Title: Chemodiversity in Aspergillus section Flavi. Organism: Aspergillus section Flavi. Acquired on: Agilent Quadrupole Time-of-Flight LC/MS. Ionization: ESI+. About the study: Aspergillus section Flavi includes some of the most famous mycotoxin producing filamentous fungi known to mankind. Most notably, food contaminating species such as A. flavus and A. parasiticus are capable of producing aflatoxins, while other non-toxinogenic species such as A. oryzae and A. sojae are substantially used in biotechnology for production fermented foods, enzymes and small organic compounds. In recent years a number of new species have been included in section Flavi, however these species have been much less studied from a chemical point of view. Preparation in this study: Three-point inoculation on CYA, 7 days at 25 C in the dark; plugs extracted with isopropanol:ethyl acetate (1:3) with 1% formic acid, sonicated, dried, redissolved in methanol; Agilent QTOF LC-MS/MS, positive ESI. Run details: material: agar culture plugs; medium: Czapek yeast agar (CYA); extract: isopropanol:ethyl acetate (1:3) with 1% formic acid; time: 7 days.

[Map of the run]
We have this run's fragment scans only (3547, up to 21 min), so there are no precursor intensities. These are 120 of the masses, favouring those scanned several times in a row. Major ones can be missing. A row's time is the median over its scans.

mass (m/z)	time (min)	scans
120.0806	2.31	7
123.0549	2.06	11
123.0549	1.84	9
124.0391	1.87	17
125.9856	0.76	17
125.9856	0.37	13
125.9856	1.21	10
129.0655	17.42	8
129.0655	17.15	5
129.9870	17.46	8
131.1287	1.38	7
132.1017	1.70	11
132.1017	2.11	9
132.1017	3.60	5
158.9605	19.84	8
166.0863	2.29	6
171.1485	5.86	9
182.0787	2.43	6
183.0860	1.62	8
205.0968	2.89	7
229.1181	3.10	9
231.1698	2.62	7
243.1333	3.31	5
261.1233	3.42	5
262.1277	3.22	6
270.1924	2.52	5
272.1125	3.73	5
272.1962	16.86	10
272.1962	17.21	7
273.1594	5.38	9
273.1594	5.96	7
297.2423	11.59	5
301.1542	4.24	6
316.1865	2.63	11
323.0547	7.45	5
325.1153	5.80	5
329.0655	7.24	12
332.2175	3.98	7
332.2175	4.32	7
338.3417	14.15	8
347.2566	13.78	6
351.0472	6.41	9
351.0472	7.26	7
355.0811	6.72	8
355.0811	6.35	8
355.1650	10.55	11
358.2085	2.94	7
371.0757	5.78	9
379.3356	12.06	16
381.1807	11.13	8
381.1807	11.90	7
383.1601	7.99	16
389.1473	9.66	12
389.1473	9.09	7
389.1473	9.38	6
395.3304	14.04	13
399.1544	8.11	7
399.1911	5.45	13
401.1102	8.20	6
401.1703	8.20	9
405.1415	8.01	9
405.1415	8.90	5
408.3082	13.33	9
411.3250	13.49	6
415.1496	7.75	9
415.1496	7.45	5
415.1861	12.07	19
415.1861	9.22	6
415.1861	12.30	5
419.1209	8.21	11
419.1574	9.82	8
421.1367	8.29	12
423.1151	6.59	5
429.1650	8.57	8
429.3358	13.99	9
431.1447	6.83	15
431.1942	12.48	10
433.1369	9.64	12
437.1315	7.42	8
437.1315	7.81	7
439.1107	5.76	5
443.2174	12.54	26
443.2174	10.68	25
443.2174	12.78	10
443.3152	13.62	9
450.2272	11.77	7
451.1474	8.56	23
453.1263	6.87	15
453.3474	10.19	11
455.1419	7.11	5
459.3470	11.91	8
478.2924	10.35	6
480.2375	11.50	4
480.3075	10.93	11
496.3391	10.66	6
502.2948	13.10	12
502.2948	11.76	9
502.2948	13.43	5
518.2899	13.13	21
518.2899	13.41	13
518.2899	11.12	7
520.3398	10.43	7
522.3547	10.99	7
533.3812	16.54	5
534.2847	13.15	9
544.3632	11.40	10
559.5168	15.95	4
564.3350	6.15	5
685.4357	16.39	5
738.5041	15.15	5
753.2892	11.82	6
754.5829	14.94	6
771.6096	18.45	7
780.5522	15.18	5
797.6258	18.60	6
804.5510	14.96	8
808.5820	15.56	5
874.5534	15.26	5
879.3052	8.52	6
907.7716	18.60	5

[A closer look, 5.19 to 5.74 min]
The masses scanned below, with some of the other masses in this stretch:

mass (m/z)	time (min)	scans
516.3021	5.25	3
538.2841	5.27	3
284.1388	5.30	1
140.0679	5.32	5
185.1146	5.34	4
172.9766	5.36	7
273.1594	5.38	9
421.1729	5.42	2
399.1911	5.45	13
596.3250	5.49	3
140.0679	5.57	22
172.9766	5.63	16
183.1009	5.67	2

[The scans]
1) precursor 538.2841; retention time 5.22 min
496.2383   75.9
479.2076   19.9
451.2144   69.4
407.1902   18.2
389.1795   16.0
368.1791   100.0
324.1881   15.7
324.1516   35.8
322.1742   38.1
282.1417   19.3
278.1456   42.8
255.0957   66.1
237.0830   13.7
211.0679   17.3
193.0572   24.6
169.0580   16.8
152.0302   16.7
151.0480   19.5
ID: Ion formula probably C23H41N5NaO8+. Another ion of the same compound would help confirm this.
Peaks: 151.0480 C5H8N2NaO2+ | 169.0580 C5H10N2NaO3+ | 237.0830 C6H13N4O6+ | 278.1456 C9H20N5O5+ | 368.1791 C15H27N3NaO6+ (C8H14N2O2 lost) | 389.1795 C17H26N4NaO5+ (C6H15NO3 lost) | 407.1902 C17H28N4NaO6+ (C6H13NO2 lost) | 451.2144 C19H32N4NaO7+ (C4H9NO lost) | 496.2383 C20H35N5NaO8+ (C3H6 lost)

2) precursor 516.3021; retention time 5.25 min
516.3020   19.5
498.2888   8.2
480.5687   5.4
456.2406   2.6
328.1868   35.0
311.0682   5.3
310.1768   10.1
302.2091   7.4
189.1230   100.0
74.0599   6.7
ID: Ion formula probably C23H42N5O8+. This scan alone may not settle the call.
Structure candidates for C23H41N5O8 [M+H]+, most likely first: CC(C)CC(NC(=O)C(CC(C)C)NC(=O)C(CC(=O)O)NC(=O)C(N)C(C)C)C(=O)NCC(=O)O: 8% | CC(C)CC(NC(=O)C(CC(C)C)NC(=O)C(CCC(=O)O)NC(=O)C(C)(C)N)C(=O)NCC(=O)O (in silico): 5% | other: 87%
Peaks: 74.0599 C3H8NO+ | 189.1230 C8H17N2O3+ | 328.1868 C15H26N3O5+ (C8H16N2O3 lost) | 516.3020 C23H42N5O8+ (precursor)

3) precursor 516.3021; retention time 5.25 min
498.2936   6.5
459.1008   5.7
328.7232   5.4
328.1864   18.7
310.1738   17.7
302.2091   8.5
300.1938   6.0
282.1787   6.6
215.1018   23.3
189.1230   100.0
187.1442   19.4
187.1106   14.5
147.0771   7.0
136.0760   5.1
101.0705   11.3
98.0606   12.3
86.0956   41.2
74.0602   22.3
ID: Ion C23H42N5O8+, likely [M+H]+ of C23H41N5O8; structure open.
Structure candidates for C23H41N5O8 [M+H]+, most likely first: CC(C)CC(NC(=O)C(CC(C)C)NC(=O)C(CC(=O)O)NC(=O)C(N)C(C)C)C(=O)NCC(=O)O: 13% | CC(C)CC(NC(=O)C(CC(C)C)NC(=O)C(CCC(=O)O)NC(=O)C(C)(C)N)C(=O)NCC(=O)O (in silico): 9% | other: 78%
Peaks: 74.0602 C3H8NO+ | 86.0956 C5H12N+ | 98.0606 C5H8NO+ | 101.0705 C4H9N2O+ | 136.0760 C8H10NO+ | 147.0771 C5H11N2O3+ | 187.1106 C13H15O+ | 187.1442 C9H19N2O2+ | 189.1230 C8H17N2O3+ | 215.1018 C9H15N2O4+ | 328.1864 C15H26N3O5+ (C8H16N2O3 lost) | 498.2936 C23H40N5O7+ (H2O lost)

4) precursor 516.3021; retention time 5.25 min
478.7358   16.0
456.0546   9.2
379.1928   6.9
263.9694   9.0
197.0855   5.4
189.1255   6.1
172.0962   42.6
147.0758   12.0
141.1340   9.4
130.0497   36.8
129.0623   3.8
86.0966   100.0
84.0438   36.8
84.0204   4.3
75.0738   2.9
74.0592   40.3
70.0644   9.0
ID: Ion formula probably C23H42N5O8+. This scan alone may not settle the call.
Structure candidates for C23H41N5O8 [M+H]+, most likely first: CC(C)CC(NC(=O)C(CC(C)C)NC(=O)C(CC(=O)O)NC(=O)C(N)C(C)C)C(=O)NCC(=O)O: 8% | CC(C)CC(NC(=O)C(CC(C)C)NC(=O)C(CCC(=O)O)NC(=O)C(C)(C)N)C(=O)NCC(=O)O (in silico): 5% | other: 87%
Peaks: 70.0644 C4H8N+ | 74.0592 C3H8NO+ | 84.0438 C4H6NO+ | 86.0966 C5H12N+ | 130.0497 C5H8NO3+ | 147.0758 C5H11N2O3+ | 172.0962 C8H14NO3+

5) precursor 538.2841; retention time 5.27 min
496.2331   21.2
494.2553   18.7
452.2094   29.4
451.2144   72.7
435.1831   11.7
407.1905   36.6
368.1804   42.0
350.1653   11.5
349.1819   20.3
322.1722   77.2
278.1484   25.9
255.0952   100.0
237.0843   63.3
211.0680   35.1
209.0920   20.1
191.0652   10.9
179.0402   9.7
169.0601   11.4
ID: Elutes with scan 3, and together they fit one molecule, C23H41N5O8, as [M+H]+ there and [M+Na]+ here. The ion is then C23H41N5NaO8+.
Peaks: 169.0601 C7H9N2O3+ | 191.0652 C6H11N2O5+ | 209.0920 C10H13N2O3+ | 237.0843 C9H14N2NaO4+ | 255.0952 C9H16N2NaO5+ | 349.1819 C14H30NaO8+ (C9H11N5 lost) | 407.1905 C17H28N4NaO6+ (C6H13NO2 lost) | 435.1831 C18H28N4NaO7+ (C5H13NO lost) | 451.2144 C19H32N4NaO7+ (C4H9NO lost) | 452.2094 C18H31N5NaO7+ (C5H10O lost)

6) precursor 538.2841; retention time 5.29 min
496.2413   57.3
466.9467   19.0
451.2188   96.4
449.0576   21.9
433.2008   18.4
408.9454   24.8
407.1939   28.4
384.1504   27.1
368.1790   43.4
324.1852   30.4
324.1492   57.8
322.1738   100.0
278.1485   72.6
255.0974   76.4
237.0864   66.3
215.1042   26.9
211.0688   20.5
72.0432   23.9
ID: Appears at about the same time as scan 3, and the two masses fit one molecule, C23H41N5O8, as [M+H]+ there and [M+Na]+ here. That would make the ion C23H41N5NaO8+.
Peaks: 211.0688 C7H12N2NaO4+ | 215.1042 C12H16NaO2+ | 237.0864 C11H13N2O4+ | 255.0974 C11H15N2O5+ | 322.1738 C14H25N3NaO4+ | 324.1492 C8H23N5NaO7+ | 368.1790 C15H27N3NaO6+ (C8H14N2O2 lost) | 384.1504 C15H22N5O7+ | 451.2188 C21H31N4O7+

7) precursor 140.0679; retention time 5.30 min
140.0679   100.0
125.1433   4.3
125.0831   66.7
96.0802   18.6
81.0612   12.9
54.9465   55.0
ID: Ion formula probably C5H11NNaO2+. This scan alone may not settle the call.

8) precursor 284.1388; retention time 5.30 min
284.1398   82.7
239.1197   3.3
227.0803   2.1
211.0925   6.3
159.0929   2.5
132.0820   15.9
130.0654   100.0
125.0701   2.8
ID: cyclo(L-Trp-L-Pro), C16H17N3O2, [M+H]+, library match (level 2). SMILES O=C1NC(Cc2c[nH]c3ccccc23)C(=O)N2CCCC12. Belongs to Organic acids and derivatives / Carboxylic acids and derivatives.
Peaks: 125.0701 C6H9N2O+ (C10H9NO lost) | 130.0654 C9H8N+ indolylmethyl (quinolinium) | 284.1398 C16H18N3O2+ (precursor)

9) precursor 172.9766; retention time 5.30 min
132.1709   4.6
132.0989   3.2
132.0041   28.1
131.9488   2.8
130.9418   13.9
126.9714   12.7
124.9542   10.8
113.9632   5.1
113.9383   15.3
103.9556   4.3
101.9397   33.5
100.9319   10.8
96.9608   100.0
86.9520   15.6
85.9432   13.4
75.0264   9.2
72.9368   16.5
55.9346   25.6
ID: Reads as inorganic or metal-containing ion.

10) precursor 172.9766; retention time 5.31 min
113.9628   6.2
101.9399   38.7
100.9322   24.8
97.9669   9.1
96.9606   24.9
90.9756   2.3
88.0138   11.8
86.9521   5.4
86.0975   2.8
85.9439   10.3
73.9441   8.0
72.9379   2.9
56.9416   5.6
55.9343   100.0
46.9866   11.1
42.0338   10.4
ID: Reads as inorganic or metal-containing ion.

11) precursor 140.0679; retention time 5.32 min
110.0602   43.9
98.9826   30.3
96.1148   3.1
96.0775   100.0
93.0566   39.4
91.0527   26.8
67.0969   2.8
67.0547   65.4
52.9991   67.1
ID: Ion formula probably C5H11NNaO2+. This scan alone may not settle the call.
Peaks: 52.9991 CH2NaO+ (C4H9NO lost) | 67.0547 C5H7+ | 96.0775 C4H11NNa+ (CO2 lost)

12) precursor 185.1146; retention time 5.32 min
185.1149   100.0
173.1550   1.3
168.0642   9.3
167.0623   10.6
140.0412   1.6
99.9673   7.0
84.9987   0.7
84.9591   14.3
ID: Reads as inorganic or metal-containing ion. This scan alone may not settle the call.

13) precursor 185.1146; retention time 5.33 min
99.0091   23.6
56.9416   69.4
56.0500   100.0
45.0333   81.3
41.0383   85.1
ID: Composition C8H18NaO3+; not identified further. Another ion of the same compound would help confirm this.

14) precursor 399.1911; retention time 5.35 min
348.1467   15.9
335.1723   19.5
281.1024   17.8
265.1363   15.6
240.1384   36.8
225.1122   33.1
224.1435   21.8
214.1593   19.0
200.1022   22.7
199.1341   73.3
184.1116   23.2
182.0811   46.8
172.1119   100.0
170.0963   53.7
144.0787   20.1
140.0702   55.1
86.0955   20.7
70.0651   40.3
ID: Ion C22H27N2O5+, likely [M+H]+ of C22H26N2O5; structure open.
Peaks: 70.0651 C4H8N+ | 86.0955 C5H12N+ | 140.0702 C7H10NO2+ | 170.0963 C12H12N+ | 172.1119 C12H14N+ | 182.0811 C9H12NO3+ | 184.1116 C13H14N+ | 214.1593 C15H20N+ (C7H7NO5 lost) | 224.1435 C16H18N+ (C6H9NO5 lost) | 225.1122 C12H17O4+ (C10H10N2O lost) | 240.1384 C16H18NO+ (C6H9NO4 lost) | 335.1723 C18H25NO5+• | 348.1467 C21H20N2O3+•

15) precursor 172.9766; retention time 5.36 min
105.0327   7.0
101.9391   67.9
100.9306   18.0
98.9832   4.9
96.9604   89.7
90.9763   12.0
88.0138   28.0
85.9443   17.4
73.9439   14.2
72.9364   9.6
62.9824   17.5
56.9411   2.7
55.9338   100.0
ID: Reads as inorganic or metal-containing ion.

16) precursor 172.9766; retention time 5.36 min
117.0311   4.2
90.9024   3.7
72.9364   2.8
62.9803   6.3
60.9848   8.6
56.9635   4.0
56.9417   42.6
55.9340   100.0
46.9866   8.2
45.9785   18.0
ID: Reads as inorganic or metal-containing ion.

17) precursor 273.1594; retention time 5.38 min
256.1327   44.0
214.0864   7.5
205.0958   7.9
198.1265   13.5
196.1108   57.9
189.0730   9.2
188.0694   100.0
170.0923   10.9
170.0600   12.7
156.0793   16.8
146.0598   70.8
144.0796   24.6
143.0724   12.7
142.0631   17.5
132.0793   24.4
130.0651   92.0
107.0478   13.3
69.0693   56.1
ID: Ion C16H21N2O2+, likely [M+H]+ of C16H20N2O2; structure open.
Structure candidates for C16H20N2O2 [M+H]+, most likely first: 3-(1H-indol-3-yl)-2-(3-methylbut-2-enylamino)propanoic acid, CC(C)=CCNC(Cc1c[nH]c2ccccc12)C(=O)O: 10% | CC(C)=CCc1cccc2[nH]cc(CC(N)C(=O)O)c12: 3% | other: 87%
Peaks: 69.0693 C5H9+ | 130.0651 C9H8N+ (C7H13NO2 lost) | 143.0724 C10H9N+• | 144.0796 C10H10N+ (C6H11NO2 lost) | 146.0598 C9H8NO+ (C7H13NO lost) | 170.0600 C11H8NO+ (C5H13NO lost) | 188.0694 C11H10NO2+ (C5H11N lost) | 198.1265 C14H16N+ (C2H5NO2 lost) | 214.0864 C13H12NO2+ (C3H9N lost) | 256.1327 C16H18NO2+ (NH3 lost)

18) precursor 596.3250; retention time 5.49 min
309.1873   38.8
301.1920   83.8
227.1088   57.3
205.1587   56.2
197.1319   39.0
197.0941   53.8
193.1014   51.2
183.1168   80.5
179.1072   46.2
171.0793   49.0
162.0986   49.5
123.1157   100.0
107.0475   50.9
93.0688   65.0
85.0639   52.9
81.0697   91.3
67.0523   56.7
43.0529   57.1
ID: By mass alone: 81.0697 C6H9+.

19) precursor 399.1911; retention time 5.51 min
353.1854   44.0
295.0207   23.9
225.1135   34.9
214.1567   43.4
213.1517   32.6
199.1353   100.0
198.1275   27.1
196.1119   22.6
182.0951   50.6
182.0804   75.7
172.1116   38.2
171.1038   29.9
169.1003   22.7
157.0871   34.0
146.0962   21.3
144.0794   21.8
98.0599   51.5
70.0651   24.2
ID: Ion C22H27N2O5+, likely [M+H]+ of C22H26N2O5; structure open.
Peaks: 70.0651 C4H8N+ | 98.0599 C5H8NO+ | 146.0962 C10H12N+ | 169.1003 C13H13+ | 171.1038 C12H13N+• | 172.1116 C12H14N+ | 182.0804 C9H12NO3+ | 196.1119 C14H14N+ | 198.1275 C14H16N+ | 199.1353 C14H17N+• | 213.1517 C15H19N+• | 225.1135 C15H15NO+• | 353.1854 C21H25N2O3+ (CH2O2 lost)

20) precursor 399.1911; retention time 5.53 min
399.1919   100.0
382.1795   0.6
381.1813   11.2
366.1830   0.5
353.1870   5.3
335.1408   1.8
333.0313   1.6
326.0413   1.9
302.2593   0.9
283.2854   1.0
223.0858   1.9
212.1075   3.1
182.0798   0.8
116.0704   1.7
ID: Composition C22H27N2O5+; not identified further.
Structure candidates for C22H26N2O5 [M+H]+, most likely first: COc1ccc2c(c1O)N(C(C)=O)C1C3C(O)OCC=C4CN5CCC21C5CC43: 13% | COc1ccc2c(c1O)N(C(C)=O)C1C(C=O)C3CC4N(CCC241)CC3=CCO: 3% | other: 84%
Peaks: 116.0704 C5H10NO2+ | 212.1075 C14H14NO+ (C8H13NO4 lost) | 223.0858 C14H11N2O+ (C8H16O4 lost) | 353.1870 C21H25N2O3+ (CH2O2 lost) | 381.1813 C22H25N2O4+ (H2O lost) | 399.1919 C22H27N2O5+ (precursor)

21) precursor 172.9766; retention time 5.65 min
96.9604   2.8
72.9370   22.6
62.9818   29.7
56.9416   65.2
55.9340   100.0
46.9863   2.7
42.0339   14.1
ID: Reads as inorganic or metal-containing ion.

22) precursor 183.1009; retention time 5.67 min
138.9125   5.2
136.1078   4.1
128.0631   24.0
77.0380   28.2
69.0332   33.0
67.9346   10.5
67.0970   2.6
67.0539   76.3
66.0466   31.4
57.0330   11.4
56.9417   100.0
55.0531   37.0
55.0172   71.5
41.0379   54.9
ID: Composition C10H15O3+; not identified further.
Peaks: 41.0379 C3H5+ (C7H10O3 lost) | 55.0172 C3H3O+ (C7H12O2 lost) | 57.0330 C3H5O+ (C7H10O2 lost) | 67.0539 C5H7+ (C5H8O3 lost) | 69.0332 C4H5O+ (C6H10O2 lost) | 77.0380 C6H5+ (C4H10O3 lost)

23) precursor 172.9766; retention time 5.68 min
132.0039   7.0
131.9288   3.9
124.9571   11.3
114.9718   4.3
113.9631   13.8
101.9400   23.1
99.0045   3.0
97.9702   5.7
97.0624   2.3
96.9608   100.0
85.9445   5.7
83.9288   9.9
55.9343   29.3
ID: Reads as inorganic or metal-containing ion.

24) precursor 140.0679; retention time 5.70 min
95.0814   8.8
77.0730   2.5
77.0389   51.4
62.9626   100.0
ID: Ion formula probably C5H11NNaO2+. This scan alone may not settle the call. Some main peaks are unassigned, so the spectrum may be mixed.

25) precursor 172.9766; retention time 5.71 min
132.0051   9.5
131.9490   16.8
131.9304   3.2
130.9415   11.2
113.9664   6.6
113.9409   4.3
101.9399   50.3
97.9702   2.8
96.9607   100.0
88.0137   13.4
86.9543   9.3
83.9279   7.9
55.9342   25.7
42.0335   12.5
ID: Reads as inorganic or metal-containing ion.

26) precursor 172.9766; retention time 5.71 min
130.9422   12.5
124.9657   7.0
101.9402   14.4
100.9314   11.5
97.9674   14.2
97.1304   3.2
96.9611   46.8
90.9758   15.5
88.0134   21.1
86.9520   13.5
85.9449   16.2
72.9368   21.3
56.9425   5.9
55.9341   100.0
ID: Reads as inorganic or metal-containing ion.

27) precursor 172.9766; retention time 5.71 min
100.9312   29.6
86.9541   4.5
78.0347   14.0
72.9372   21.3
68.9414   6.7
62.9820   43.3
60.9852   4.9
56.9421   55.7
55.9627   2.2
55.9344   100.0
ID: Reads as inorganic or metal-containing ion.

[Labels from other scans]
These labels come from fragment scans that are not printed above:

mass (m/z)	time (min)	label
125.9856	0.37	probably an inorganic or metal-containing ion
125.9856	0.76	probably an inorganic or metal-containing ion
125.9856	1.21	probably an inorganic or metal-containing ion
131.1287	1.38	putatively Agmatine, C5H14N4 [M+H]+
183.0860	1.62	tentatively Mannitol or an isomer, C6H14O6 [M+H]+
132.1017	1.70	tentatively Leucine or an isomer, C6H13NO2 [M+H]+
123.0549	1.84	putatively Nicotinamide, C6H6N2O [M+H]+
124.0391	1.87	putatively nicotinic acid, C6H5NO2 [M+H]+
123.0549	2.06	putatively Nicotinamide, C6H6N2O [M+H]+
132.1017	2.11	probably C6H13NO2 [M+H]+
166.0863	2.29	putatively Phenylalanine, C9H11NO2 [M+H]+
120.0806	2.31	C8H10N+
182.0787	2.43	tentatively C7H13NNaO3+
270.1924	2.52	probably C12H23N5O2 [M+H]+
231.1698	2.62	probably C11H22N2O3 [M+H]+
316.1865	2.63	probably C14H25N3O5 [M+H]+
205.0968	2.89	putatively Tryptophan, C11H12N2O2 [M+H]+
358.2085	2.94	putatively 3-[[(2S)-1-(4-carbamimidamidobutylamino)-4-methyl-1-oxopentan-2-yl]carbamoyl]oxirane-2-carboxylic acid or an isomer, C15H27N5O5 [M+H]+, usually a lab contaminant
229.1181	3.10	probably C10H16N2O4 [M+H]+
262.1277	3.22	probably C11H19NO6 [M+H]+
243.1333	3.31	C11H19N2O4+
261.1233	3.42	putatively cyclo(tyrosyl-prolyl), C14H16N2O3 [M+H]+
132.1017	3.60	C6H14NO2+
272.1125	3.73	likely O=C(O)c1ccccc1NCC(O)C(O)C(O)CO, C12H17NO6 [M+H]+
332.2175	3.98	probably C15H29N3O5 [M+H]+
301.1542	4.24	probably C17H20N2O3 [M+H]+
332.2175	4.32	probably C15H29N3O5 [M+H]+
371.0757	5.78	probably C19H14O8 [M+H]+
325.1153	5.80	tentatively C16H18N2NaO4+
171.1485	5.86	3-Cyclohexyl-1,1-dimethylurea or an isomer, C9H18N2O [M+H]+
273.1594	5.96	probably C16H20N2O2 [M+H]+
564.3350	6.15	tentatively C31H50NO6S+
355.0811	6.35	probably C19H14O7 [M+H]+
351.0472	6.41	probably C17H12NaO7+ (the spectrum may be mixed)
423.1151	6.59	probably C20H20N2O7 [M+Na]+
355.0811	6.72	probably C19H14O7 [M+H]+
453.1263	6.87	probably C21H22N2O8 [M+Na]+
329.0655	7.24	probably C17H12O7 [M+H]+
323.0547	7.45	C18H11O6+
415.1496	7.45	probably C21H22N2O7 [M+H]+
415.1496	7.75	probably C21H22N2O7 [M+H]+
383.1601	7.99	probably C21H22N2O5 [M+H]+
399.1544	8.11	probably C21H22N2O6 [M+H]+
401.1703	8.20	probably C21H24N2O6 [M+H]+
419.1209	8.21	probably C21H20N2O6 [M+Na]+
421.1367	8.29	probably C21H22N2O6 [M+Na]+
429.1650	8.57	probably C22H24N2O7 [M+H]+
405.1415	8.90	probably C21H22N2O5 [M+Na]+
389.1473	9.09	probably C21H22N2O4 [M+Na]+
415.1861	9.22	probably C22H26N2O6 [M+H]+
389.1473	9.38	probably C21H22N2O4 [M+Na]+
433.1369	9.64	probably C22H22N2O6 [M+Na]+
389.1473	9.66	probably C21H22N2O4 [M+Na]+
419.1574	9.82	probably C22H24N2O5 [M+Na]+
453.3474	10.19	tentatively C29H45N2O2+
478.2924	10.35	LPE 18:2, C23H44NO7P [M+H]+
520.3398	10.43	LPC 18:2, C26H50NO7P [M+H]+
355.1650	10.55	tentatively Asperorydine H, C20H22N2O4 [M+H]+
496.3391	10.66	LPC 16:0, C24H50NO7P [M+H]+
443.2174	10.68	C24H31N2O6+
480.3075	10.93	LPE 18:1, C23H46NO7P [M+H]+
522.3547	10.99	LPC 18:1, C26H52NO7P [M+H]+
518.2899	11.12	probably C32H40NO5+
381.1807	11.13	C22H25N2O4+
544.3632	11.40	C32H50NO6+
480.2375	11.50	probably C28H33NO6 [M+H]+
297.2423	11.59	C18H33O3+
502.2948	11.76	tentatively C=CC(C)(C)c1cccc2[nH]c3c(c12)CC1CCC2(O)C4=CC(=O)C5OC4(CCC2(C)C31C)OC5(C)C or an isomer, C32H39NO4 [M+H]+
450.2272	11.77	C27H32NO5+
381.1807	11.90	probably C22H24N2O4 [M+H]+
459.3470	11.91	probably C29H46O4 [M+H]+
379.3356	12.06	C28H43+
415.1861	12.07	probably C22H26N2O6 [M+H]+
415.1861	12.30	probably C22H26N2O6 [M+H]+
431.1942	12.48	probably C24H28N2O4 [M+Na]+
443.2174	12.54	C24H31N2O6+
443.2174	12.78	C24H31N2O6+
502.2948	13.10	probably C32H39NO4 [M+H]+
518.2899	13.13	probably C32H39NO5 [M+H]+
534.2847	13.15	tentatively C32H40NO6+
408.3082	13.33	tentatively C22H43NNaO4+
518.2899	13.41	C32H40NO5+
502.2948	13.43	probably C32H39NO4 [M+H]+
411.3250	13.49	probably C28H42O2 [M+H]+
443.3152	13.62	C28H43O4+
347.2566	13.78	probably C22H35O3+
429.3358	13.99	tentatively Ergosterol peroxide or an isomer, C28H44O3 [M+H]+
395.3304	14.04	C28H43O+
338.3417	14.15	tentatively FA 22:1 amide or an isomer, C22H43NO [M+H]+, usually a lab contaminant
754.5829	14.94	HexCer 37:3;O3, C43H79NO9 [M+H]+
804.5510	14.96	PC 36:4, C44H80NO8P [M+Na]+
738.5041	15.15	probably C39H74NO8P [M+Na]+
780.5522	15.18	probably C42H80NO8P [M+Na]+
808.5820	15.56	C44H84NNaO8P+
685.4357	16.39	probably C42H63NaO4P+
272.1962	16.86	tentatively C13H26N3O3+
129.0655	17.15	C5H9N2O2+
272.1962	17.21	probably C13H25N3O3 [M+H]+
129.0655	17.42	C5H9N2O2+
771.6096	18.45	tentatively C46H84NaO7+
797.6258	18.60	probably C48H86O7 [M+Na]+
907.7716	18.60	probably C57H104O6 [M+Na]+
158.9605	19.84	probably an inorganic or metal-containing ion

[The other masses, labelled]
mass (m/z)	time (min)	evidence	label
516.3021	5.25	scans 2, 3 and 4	probably C23H41N5O8 [M+H]+
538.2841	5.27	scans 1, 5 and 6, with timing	probably [M+Na]+ of the molecule that gives 516.3021 (C23H41N5O8)
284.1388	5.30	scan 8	putatively cyclo(L-Trp-L-Pro), C16H17N3O2 [M+H]+
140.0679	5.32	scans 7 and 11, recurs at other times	tentatively C5H11NNaO2+ (perhaps background, or a peak's tail)
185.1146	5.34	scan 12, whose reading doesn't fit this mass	unlabelled
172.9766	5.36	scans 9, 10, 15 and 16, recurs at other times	probably an inorganic or metal-containing ion (perhaps background, or a peak's tail)
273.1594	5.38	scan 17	probably C16H20N2O2 [M+H]+
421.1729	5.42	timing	probably [M+Na]+ of the molecule that gives 399.1911 (C22H26N2O5)
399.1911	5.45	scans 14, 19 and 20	probably C22H26N2O5 [M+H]+
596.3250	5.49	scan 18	unlabelled
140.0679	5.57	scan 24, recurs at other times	tentatively C5H11NNaO2+ (the spectrum may be mixed) (perhaps background, or a peak's tail)
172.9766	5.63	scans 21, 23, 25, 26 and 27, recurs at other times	probably an inorganic or metal-containing ion (perhaps background, or a peak's tail)
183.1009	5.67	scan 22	C10H15O3+
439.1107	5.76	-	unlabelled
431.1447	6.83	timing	probably [M+H]+ of the molecule that gives 453.1263 (C21H22N2O8)
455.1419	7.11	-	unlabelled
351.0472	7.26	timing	probably [M+Na]+ of the molecule that gives 329.0655 (C17H12O7)
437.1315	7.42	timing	probably [M+Na]+ of the molecule that gives 415.1496 (C21H22N2O7)
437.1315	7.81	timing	probably [M+Na]+ of the molecule that gives 415.1496 (C21H22N2O7)
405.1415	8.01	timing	probably [M+Na]+ of the molecule that gives 383.1601 (C21H22N2O5)
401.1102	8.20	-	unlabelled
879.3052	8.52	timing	probably [2M+Na]+ of the molecule that gives 429.1650 (C22H24N2O7)
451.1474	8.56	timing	probably [M+Na]+ of the molecule that gives 429.1650 (C22H24N2O7)
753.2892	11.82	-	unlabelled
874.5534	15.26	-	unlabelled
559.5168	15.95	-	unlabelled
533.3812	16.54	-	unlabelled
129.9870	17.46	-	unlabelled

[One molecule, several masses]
- At 5.25 min, 2 masses probably come from one molecule, C23H41N5O8: 516.3021 [M+H]+ and 538.2841 [M+Na]+.
- At 5.45 min, 2 masses probably come from one molecule, C22H26N2O5: 399.1911 [M+H]+ and 421.1729 [M+Na]+.
- At 6.87 min, 2 masses probably come from one molecule, C21H22N2O8: 453.1263 [M+Na]+ and 431.1447 [M+H]+.
- At 7.24 min, 2 masses probably come from one molecule, C17H12O7: 329.0655 [M+H]+ and 351.0472 [M+Na]+.
- At 7.45 min, 2 masses probably come from one molecule, C21H22N2O7: 415.1496 [M+H]+ and 437.1315 [M+Na]+.
- At 7.75 min, 2 masses probably come from one molecule, C21H22N2O7: 415.1496 [M+H]+ and 437.1315 [M+Na]+.
- At 7.99 min, 2 masses probably come from one molecule, C21H22N2O5: 383.1601 [M+H]+ and 405.1415 [M+Na]+.
- At 8.57 min, 3 masses probably come from one molecule, C22H24N2O7: 429.1650 [M+H]+, 451.1474 [M+Na]+ and 879.3052 [2M+Na]+.